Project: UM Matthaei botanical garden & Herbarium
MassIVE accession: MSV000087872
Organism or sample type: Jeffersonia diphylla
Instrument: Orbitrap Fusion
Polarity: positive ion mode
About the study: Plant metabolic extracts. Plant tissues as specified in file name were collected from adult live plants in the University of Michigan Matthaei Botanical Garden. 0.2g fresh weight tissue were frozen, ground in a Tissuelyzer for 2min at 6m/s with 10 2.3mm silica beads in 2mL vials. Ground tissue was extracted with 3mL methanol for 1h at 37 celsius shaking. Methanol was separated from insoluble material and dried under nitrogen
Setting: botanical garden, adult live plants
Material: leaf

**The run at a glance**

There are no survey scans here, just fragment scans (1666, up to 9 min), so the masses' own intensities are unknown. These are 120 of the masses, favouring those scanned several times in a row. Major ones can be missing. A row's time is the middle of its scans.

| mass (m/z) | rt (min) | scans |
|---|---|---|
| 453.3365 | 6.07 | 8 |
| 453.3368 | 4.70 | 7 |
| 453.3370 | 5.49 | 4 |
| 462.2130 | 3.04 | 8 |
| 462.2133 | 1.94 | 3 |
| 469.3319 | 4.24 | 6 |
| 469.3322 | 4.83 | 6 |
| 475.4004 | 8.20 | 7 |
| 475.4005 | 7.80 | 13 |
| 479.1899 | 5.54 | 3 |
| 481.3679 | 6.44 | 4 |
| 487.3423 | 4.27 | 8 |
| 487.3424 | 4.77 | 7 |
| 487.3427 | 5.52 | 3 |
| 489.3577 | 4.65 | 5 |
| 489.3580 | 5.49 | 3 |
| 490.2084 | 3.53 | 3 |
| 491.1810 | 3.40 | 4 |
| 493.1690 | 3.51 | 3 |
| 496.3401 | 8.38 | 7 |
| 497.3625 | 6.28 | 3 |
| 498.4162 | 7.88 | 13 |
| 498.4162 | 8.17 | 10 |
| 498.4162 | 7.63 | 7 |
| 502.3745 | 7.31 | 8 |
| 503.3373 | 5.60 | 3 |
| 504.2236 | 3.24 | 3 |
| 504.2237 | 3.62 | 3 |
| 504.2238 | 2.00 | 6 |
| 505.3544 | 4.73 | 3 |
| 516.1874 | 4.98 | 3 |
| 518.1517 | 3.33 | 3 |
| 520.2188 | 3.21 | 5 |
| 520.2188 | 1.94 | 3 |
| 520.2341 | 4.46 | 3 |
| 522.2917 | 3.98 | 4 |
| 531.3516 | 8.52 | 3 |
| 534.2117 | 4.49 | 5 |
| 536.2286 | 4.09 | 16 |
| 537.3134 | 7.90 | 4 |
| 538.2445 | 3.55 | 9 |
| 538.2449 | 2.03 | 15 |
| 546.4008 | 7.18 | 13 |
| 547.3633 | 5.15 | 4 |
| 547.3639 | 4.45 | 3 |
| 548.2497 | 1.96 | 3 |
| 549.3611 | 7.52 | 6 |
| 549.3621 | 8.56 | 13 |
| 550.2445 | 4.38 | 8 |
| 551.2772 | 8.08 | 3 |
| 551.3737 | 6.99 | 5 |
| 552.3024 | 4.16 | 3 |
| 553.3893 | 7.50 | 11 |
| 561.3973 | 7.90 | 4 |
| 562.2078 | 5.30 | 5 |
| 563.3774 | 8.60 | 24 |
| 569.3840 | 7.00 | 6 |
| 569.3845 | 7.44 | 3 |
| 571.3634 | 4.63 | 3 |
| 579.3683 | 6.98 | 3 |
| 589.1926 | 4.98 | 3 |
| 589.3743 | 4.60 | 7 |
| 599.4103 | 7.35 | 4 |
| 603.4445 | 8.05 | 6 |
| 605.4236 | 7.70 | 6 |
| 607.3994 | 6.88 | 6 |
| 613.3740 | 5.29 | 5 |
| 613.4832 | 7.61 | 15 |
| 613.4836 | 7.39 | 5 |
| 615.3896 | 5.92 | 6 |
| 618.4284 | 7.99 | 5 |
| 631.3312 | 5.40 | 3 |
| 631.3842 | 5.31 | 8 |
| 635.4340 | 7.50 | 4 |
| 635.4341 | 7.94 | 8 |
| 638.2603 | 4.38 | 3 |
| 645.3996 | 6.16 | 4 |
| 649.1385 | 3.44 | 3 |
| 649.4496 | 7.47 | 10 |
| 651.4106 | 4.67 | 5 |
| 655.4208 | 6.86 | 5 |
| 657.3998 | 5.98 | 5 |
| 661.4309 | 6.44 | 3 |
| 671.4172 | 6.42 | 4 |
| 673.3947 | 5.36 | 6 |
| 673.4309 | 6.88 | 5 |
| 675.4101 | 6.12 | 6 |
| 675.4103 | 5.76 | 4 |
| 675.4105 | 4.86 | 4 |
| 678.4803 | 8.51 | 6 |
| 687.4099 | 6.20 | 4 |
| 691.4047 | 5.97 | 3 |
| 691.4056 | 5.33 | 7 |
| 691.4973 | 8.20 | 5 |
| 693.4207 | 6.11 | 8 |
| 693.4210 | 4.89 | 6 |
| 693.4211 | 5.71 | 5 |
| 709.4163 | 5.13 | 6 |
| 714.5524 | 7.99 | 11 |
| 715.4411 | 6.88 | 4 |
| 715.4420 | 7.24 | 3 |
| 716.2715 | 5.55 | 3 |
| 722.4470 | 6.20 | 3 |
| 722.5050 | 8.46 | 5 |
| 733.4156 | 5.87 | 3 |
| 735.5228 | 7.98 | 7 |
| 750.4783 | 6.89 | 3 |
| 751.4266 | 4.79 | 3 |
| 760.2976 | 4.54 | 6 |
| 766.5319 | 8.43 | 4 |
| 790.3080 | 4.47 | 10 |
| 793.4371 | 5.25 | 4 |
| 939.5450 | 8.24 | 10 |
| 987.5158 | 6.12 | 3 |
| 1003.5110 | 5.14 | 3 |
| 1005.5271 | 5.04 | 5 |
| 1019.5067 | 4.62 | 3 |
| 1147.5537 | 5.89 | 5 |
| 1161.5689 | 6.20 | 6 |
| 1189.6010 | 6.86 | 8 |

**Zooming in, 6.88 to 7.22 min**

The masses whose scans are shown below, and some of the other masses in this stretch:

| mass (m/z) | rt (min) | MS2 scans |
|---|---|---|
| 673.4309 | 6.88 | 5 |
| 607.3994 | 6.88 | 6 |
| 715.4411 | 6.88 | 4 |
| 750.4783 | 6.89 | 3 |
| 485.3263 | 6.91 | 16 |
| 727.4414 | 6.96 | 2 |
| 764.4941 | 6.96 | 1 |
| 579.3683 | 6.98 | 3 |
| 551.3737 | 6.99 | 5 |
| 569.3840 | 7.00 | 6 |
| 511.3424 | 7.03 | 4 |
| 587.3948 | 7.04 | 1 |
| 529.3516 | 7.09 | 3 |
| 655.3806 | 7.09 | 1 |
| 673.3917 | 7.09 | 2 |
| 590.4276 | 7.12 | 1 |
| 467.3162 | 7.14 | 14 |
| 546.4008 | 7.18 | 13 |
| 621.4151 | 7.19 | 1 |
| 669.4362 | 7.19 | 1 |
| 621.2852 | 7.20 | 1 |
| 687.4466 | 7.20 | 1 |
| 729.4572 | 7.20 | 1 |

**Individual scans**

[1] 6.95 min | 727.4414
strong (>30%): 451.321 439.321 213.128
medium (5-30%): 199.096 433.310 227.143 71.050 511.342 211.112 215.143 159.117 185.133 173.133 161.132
Best ion formula, uncertain: C42H63O10+.
Fragment ions: 71.050 = C4H7O+; 185.133 = C14H17+; 199.096 = C10H15O4+; 211.112 = C15H15O+; 213.128 = C15H17O+; 215.143 = C15H19O+; 227.143 = C16H19O+; 433.310 = C30H41O2+; 439.321 = C29H43O3+; 451.321 = C30H43O3+; 511.342 = C32H47O5+

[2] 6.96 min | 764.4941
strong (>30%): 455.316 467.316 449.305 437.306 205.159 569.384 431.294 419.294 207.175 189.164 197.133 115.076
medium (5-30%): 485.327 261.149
Best ion formula, uncertain: C42H70NO11+.
Fragment ions: 115.076 = C6H11O2+; 197.133 = C15H17+; 207.175 = C14H23O+; 261.149 = C16H21O3+; 419.294 = C29H39O2+; 437.306 = C29H41O3+; 455.316 = C29H43O4+; 467.316 = C30H43O4+; 485.327 = C30H45O5+; 569.384 = C35H53O6+ (C7H17NO5 lost)

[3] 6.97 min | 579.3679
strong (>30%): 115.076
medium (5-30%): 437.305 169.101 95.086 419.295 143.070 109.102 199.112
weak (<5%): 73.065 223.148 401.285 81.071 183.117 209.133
Composition C36H51O6+; not identified further.
Fragment ions: 73.065 = C4H9O+; 81.071 = C6H9+; 95.086 = C7H11+; 109.102 = C8H13+; 115.076 = C6H11O2+; 143.070 = C7H11O3+; 169.101 = C13H13+; 199.112 = C14H15O+; 223.148 = C17H19+; 401.285 = C29H37O+ (C7H14O5 lost); 419.295 = C29H39O2+ (C7H12O4 lost); 437.305 = C29H41O3+ (C7H10O3 lost)

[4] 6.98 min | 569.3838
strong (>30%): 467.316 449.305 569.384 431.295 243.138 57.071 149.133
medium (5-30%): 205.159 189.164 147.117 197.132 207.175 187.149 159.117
Composition C35H53O6+; not identified further.
Fragment ions: 57.071 = C4H9+; 197.132 = C15H17+; 207.175 = C14H23O+; 243.138 = C16H19O2+; 449.305 = C30H41O3+ (C5H12O3 lost); 467.316 = C30H43O4+ (C5H10O2 lost); 569.384 = C35H53O6+ precursor

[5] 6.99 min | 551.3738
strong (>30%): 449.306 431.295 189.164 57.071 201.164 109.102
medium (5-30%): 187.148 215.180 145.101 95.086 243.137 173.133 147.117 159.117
Composition C35H51O5+; not identified further.
Fragment ions: 57.071 = C4H9+; 95.086 = C7H11+; 109.102 = C8H13+; 145.101 = C11H13+; 215.180 = C16H23+; 243.137 = C16H19O2+; 431.295 = C30H39O2+ (C5H12O3 lost); 449.306 = C30H41O3+ (C5H10O2 lost)

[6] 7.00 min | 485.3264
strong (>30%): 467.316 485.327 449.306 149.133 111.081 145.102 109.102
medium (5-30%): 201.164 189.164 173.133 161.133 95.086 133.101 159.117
Composition C30H45O5+; not identified further.
Fragment ions: 95.086 = C7H11+; 109.102 = C8H13+; 111.081 = C7H11O+; 145.102 = C11H13+; 449.306 = C30H41O3+ (2 H2O lost); 467.316 = C30H43O4+ (H2O lost); 485.327 = C30H45O5+ precursor

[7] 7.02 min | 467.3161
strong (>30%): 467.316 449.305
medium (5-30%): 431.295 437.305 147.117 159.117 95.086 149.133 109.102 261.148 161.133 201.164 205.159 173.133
Composition C30H43O4+; not identified further.
Fragment ions: 95.086 = C7H11+; 109.102 = C8H13+; 261.148 = C16H21O3+; 431.295 = C30H39O2+ (2 H2O lost); 437.305 = C29H41O3+ (CH2O lost); 449.305 = C30H41O3+ (H2O lost); 467.316 = C30H43O4+ precursor

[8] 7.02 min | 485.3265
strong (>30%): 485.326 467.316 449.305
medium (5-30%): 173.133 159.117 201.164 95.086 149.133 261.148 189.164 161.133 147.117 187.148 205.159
Composition C30H45O5+; not identified further.
Fragment ions: 95.086 = C7H11+; 261.148 = C16H21O3+; 449.305 = C30H41O3+ (2 H2O lost); 467.316 = C30H43O4+ (H2O lost); 485.326 = C30H45O5+ precursor

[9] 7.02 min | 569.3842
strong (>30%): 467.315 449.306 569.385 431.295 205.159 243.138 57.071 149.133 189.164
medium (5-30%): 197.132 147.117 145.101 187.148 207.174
Composition C35H53O6+; not identified further.
Fragment ions: 57.071 = C4H9+; 145.101 = C11H13+; 197.132 = C15H17+; 207.174 = C14H23O+; 243.138 = C16H19O2+; 449.306 = C30H41O3+ (C5H12O3 lost); 467.315 = C30H43O4+ (C5H10O2 lost); 569.385 = C35H53O6+ precursor

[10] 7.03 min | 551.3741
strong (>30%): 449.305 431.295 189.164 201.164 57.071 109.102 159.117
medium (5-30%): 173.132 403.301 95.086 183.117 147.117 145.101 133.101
Composition C35H51O5+; not identified further.
Fragment ions: 57.071 = C4H9+; 95.086 = C7H11+; 109.102 = C8H13+; 145.101 = C11H13+; 183.117 = C14H15+; 403.301 = C29H39O+ (C6H12O4 lost); 431.295 = C30H39O2+ (C5H12O3 lost); 449.305 = C30H41O3+ (C5H10O2 lost)

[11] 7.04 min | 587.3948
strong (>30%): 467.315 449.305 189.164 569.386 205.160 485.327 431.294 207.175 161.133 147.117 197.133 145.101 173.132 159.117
Composition C35H55O7+; not identified further.
Fragment ions: 145.101 = C11H13+; 197.133 = C15H17+; 207.175 = C14H23O+; 467.315 = C30H43O4+ (C5H12O3 lost); 485.327 = C30H45O5+ (C5H10O2 lost); 569.386 = C35H53O6+ (H2O lost)

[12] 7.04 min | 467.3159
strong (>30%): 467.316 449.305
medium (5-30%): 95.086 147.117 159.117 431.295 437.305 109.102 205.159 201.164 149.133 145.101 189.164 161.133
Composition C30H43O4+; not identified further.
Fragment ions: 95.086 = C7H11+; 109.102 = C8H13+; 145.101 = C11H13+; 431.295 = C30H39O2+ (2 H2O lost); 437.305 = C29H41O3+ (CH2O lost); 449.305 = C30H41O3+ (H2O lost); 467.316 = C30H43O4+ precursor

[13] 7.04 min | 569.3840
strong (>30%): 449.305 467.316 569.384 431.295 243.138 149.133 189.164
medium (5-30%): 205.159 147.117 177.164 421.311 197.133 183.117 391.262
Composition C35H53O6+; not identified further.
Fragment ions: 177.164 = C13H21+; 183.117 = C14H15+; 197.133 = C15H17+; 243.138 = C16H19O2+; 391.262 = C27H35O2+ (C8H18O4 lost); 421.311 = C29H41O2+ (C6H12O4 lost); 449.305 = C30H41O3+ (C5H12O3 lost); 467.316 = C30H43O4+ (C5H10O2 lost); 569.384 = C35H53O6+ precursor

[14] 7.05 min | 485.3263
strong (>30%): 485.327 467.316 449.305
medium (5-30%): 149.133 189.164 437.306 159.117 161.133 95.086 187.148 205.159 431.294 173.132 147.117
Composition C30H45O5+; not identified further.
Fragment ions: 95.086 = C7H11+; 431.294 = C30H39O2+ (3 H2O lost); 437.306 = C29H41O3+ (CH4O2 lost); 449.305 = C30H41O3+ (2 H2O lost); 467.316 = C30H43O4+ (H2O lost); 485.327 = C30H45O5+ precursor

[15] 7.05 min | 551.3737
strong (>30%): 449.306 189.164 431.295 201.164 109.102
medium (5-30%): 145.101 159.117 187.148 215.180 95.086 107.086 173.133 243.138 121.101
Composition C35H51O5+; not identified further.
Fragment ions: 95.086 = C7H11+; 107.086 = C8H11+; 109.102 = C8H13+; 145.101 = C11H13+; 215.180 = C16H23+; 243.138 = C16H19O2+; 431.295 = C30H39O2+ (C5H12O3 lost); 449.306 = C30H41O3+ (C5H10O2 lost)

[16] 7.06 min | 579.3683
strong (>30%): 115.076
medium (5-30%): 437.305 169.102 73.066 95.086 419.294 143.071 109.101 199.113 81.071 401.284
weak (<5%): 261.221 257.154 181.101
Composition C36H51O6+; not identified further.
Fragment ions: 73.066 = C4H9O+; 81.071 = C6H9+; 95.086 = C7H11+; 109.101 = C8H13+; 115.076 = C6H11O2+; 143.071 = C7H11O3+; 169.102 = C13H13+; 181.101 = C14H13+; 199.113 = C14H15O+; 257.154 = C17H21O2+; 261.221 = C18H29O+; 401.284 = C29H37O+ (C7H14O5 lost); 419.294 = C29H39O2+ (C7H12O4 lost); 437.305 = C29H41O3+ (C7H10O3 lost)

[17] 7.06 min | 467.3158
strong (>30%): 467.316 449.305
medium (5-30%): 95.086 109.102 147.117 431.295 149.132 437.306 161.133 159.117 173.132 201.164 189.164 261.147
Composition C30H43O4+; not identified further.
Fragment ions: 95.086 = C7H11+; 109.102 = C8H13+; 431.295 = C30H39O2+ (2 H2O lost); 437.306 = C29H41O3+ (CH2O lost); 449.305 = C30H41O3+ (H2O lost); 467.316 = C30H43O4+ precursor

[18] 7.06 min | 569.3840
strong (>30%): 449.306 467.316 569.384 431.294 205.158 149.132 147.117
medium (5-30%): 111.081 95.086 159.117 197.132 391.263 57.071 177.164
Composition C35H53O6+; not identified further.
Fragment ions: 57.071 = C4H9+; 95.086 = C7H11+; 111.081 = C7H11O+; 177.164 = C13H21+; 197.132 = C15H17+; 391.263 = C27H35O2+ (C8H18O4 lost); 449.306 = C30H41O3+ (C5H12O3 lost); 467.316 = C30H43O4+ (C5H10O2 lost); 569.384 = C35H53O6+ precursor

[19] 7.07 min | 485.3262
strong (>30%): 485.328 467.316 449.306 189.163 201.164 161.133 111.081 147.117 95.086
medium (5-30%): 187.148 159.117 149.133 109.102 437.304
Composition C30H45O5+; not identified further.
Fragment ions: 95.086 = C7H11+; 109.102 = C8H13+; 111.081 = C7H11O+; 437.304 = C29H41O3+ (CH4O2 lost); 449.306 = C30H41O3+ (2 H2O lost); 467.316 = C30H43O4+ (H2O lost); 485.328 = C30H45O5+ precursor

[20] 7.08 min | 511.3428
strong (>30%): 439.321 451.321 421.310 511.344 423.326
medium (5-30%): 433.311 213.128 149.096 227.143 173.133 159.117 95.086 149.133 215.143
Composition C32H47O5+; not identified further.
Fragment ions: 95.086 = C7H11+; 149.096 = C10H13O+; 213.128 = C15H17O+; 215.143 = C15H19O+; 227.143 = C16H19O+; 421.310 = C29H41O2+ (C3H6O3 lost); 423.326 = C29H43O2+ (C3H4O3 lost); 433.311 = C30H41O2+ (C2H6O3 lost); 439.321 = C29H43O3+ (C3H4O2 lost); 451.321 = C30H43O3+ (C2H4O2 lost); 511.344 = C32H47O5+ precursor

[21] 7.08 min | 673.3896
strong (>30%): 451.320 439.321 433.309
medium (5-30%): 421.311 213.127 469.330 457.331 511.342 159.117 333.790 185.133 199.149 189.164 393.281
Composition C38H57O10+; not identified further.
Fragment ions: 185.133 = C14H17+; 199.149 = C15H19+; 213.127 = C15H17O+; 393.281 = C27H37O2+; 421.311 = C29H41O2+; 433.309 = C30H41O2+; 439.321 = C29H43O3+; 451.320 = C30H43O3+; 457.331 = C29H45O4+; 469.330 = C30H45O4+; 511.342 = C32H47O5+ (C6H10O5 lost)

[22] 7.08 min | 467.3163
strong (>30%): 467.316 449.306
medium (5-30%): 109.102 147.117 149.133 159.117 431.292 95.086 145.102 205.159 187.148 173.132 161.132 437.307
Composition C30H43O4+; not identified further.
Fragment ions: 95.086 = C7H11+; 109.102 = C8H13+; 145.102 = C11H13+; 437.307 = C29H41O3+ (CH2O lost); 449.306 = C30H41O3+ (H2O lost); 467.316 = C30H43O4+ precursor

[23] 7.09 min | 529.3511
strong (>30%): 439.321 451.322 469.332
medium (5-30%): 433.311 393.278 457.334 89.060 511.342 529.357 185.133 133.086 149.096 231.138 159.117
Composition C32H49O6+; not identified further.
Fragment ions: 149.096 = C10H13O+; 185.133 = C14H17+; 231.138 = C15H19O2+; 393.278 = C27H37O2+ (C5H12O4 lost); 433.311 = C30H41O2+; 439.321 = C29H43O3+ (C3H6O3 lost); 451.322 = C30H43O3+ (C2H6O3 lost); 457.334 = C29H45O4+ (C3H4O2 lost); 469.332 = C30H45O4+ (C2H4O2 lost); 511.342 = C32H47O5+ (H2O lost); 529.357 = C32H49O6+ precursor

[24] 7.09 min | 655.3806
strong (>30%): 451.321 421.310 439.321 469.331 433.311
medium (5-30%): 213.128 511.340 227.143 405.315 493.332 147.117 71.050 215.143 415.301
Best ion formula, uncertain: C36H56NaO9+. This ion alone may not settle the call.
Fragment ions: 71.050 = C4H7O+; 213.128 = C15H17O+; 215.143 = C15H19O+; 227.143 = C16H19O+; 433.311 = C30H41O2+; 451.321 = C30H43O3+; 493.332 = C32H45O4+

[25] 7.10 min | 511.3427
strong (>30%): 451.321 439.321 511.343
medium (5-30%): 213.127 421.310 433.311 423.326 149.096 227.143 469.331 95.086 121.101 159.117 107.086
Composition C32H47O5+; not identified further.
Fragment ions: 95.086 = C7H11+; 107.086 = C8H11+; 149.096 = C10H13O+; 213.127 = C15H17O+; 227.143 = C16H19O+; 421.310 = C29H41O2+ (C3H6O3 lost); 423.326 = C29H43O2+ (C3H4O3 lost); 433.311 = C30H41O2+ (C2H6O3 lost); 439.321 = C29H43O3+ (C3H4O2 lost); 451.321 = C30H43O3+ (C2H4O2 lost); 469.331 = C30H45O4+ (C2H2O lost); 511.343 = C32H47O5+ precursor

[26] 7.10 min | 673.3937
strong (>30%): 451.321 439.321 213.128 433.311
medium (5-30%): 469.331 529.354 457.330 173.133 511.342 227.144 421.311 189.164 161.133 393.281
Composition C38H57O10+; not identified further.
Fragment ions: 213.128 = C15H17O+; 227.144 = C16H19O+; 421.311 = C29H41O2+; 433.311 = C30H41O2+; 439.321 = C29H43O3+; 451.321 = C30H43O3+; 457.330 = C29H45O4+; 469.331 = C30H45O4+; 511.342 = C32H47O5+ (C6H10O5 lost); 529.354 = C32H49O6+ (C6H8O4 lost)

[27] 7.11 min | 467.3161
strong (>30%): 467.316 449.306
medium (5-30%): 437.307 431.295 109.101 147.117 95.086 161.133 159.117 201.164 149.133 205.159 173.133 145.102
Composition C30H43O4+; not identified further.
Fragment ions: 95.086 = C7H11+; 109.101 = C8H13+; 145.102 = C11H13+; 431.295 = C30H39O2+ (2 H2O lost); 437.307 = C29H41O3+ (CH2O lost); 449.306 = C30H41O3+ (H2O lost); 467.316 = C30H43O4+ precursor

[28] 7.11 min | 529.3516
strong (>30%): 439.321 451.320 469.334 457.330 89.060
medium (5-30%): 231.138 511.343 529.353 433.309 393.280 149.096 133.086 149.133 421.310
Composition C32H49O6+; not identified further.
Fragment ions: 149.096 = C10H13O+; 231.138 = C15H19O2+; 393.280 = C27H37O2+ (C5H12O4 lost); 421.310 = C29H41O2+ (C3H8O4 lost); 433.309 = C30H41O2+; 439.321 = C29H43O3+ (C3H6O3 lost); 451.320 = C30H43O3+ (C2H6O3 lost); 457.330 = C29H45O4+ (C3H4O2 lost); 469.334 = C30H45O4+ (C2H4O2 lost); 511.343 = C32H47O5+ (H2O lost); 529.353 = C32H49O6+ precursor

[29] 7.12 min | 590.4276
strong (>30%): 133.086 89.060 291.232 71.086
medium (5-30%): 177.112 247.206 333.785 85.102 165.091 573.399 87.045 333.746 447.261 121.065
[M+NH4]+ of C31H56O9; a weak lead is CCCCCCCCCc1ccc(OCCOCCOCCOCCOCCOCCOCCOCCO)cc1 or something close to it. Class: Phenol ethers.
Candidates for C31H56O9 [M+NH4]+, with the chance of each: CCCCCCCCCc1ccc(OCCOCCOCCOCCOCCOCCOCCOCCO)cc1 (42%); CCCCCCC(C)(C)c1ccc(OCCOCCOCCOCCOCCOCCOCCOCCO)cc1 (7%); CCC(C)CCC(CC)c1ccc(OCCOCCOCCOCCOCCOCCOCCOCCO)cc1 (3%); other (48%)
Fragment ions: 71.086 = C5H11+; 85.102 = C6H13+; 87.045 = C4H7O2+; 121.065 = C8H9O+; 165.091 = C10H13O2+; 247.206 = C17H27O+; 291.232 = C19H31O2+; 447.261 = C22H39O9+ (C9H21N lost); 573.399 = C31H57O9+ (NH3 lost)

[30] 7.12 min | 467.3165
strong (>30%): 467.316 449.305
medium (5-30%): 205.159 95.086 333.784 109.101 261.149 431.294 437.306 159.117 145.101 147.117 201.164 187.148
Composition C30H43O4+; not identified further.
Fragment ions: 95.086 = C7H11+; 109.101 = C8H13+; 145.101 = C11H13+; 261.149 = C16H21O3+; 431.294 = C30H39O2+ (2 H2O lost); 437.306 = C29H41O3+ (CH2O lost); 449.305 = C30H41O3+ (H2O lost); 467.316 = C30H43O4+ precursor

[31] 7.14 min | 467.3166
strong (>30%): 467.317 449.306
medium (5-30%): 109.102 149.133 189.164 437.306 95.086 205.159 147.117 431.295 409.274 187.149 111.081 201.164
Composition C30H43O4+; not identified further.
Fragment ions: 95.086 = C7H11+; 109.102 = C8H13+; 111.081 = C7H11O+; 409.274 = C27H37O3+ (C3H6O lost); 431.295 = C30H39O2+ (2 H2O lost); 437.306 = C29H41O3+ (CH2O lost); 449.306 = C30H41O3+ (H2O lost); 467.317 = C30H43O4+ precursor

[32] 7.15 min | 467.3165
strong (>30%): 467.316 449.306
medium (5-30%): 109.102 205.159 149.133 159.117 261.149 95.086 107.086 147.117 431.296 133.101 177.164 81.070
Composition C30H43O4+; not identified further.
Fragment ions: 81.070 = C6H9+; 95.086 = C7H11+; 107.086 = C8H11+; 109.102 = C8H13+; 177.164 = C13H21+; 261.149 = C16H21O3+; 431.296 = C30H39O2+ (2 H2O lost); 449.306 = C30H41O3+ (H2O lost); 467.316 = C30H43O4+ precursor

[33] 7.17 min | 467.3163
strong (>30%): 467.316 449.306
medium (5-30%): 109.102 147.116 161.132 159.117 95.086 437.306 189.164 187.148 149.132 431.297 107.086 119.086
Composition C30H43O4+; not identified further.
Fragment ions: 95.086 = C7H11+; 107.086 = C8H11+; 109.102 = C8H13+; 119.086 = C9H11+; 431.297 = C30H39O2+ (2 H2O lost); 437.306 = C29H41O3+ (CH2O lost); 449.306 = C30H41O3+ (H2O lost); 467.316 = C30H43O4+ precursor

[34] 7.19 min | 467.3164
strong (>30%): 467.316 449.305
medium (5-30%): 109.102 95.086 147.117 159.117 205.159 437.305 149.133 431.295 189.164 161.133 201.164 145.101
Composition C30H43O4+; not identified further.
Fragment ions: 95.086 = C7H11+; 109.102 = C8H13+; 145.101 = C11H13+; 431.295 = C30H39O2+ (2 H2O lost); 437.305 = C29H41O3+ (CH2O lost); 449.305 = C30H41O3+ (H2O lost); 467.316 = C30H43O4+ precursor

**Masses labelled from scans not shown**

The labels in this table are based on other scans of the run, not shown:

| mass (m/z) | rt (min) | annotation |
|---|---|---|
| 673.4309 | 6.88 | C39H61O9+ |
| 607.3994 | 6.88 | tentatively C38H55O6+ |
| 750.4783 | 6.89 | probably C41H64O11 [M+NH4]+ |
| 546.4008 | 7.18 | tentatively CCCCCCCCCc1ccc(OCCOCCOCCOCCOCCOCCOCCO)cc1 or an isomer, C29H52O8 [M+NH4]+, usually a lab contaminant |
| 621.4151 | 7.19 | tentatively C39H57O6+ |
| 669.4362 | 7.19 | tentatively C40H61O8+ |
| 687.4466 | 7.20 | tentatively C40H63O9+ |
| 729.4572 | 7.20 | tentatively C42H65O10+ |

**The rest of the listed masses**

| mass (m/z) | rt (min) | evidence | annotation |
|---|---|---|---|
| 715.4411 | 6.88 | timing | probably [M+H-H2O]+ of the molecule that gives 750.4783 (C41H64O11) |
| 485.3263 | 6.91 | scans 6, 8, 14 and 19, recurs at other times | C30H45O5+ (perhaps background, or a peak's tail) |
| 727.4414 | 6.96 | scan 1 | tentatively C42H63O10+ |
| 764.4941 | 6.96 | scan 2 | tentatively C42H70NO11+ |
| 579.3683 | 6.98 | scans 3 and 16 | C36H51O6+ |
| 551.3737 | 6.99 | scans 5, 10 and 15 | C35H51O5+ |
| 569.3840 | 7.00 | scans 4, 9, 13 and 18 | C35H53O6+ |
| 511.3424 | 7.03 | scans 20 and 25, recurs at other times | C32H47O5+ (perhaps background, or a peak's tail) |
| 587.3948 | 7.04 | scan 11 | C35H55O7+ |
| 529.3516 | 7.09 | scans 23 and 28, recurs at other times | C32H49O6+ (perhaps background, or a peak's tail) |
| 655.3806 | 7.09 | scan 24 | tentatively C36H56NaO9+ |
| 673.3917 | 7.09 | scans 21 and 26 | C38H57O10+ |
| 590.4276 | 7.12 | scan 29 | tentatively CCCCCCCCCc1ccc(OCCOCCOCCOCCOCCOCCOCCOCCO)cc1 or an isomer, C31H56O9 [M+NH4]+, usually a lab contaminant |
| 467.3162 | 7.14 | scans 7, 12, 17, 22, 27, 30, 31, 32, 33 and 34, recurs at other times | C30H43O4+ (perhaps background, or a peak's tail) |
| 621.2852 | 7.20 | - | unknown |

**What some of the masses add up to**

- At 6.89 min, 2 masses probably come from one molecule, C41H64O11: 750.4783 [M+NH4]+ and 715.4411 [M+H-H2O]+.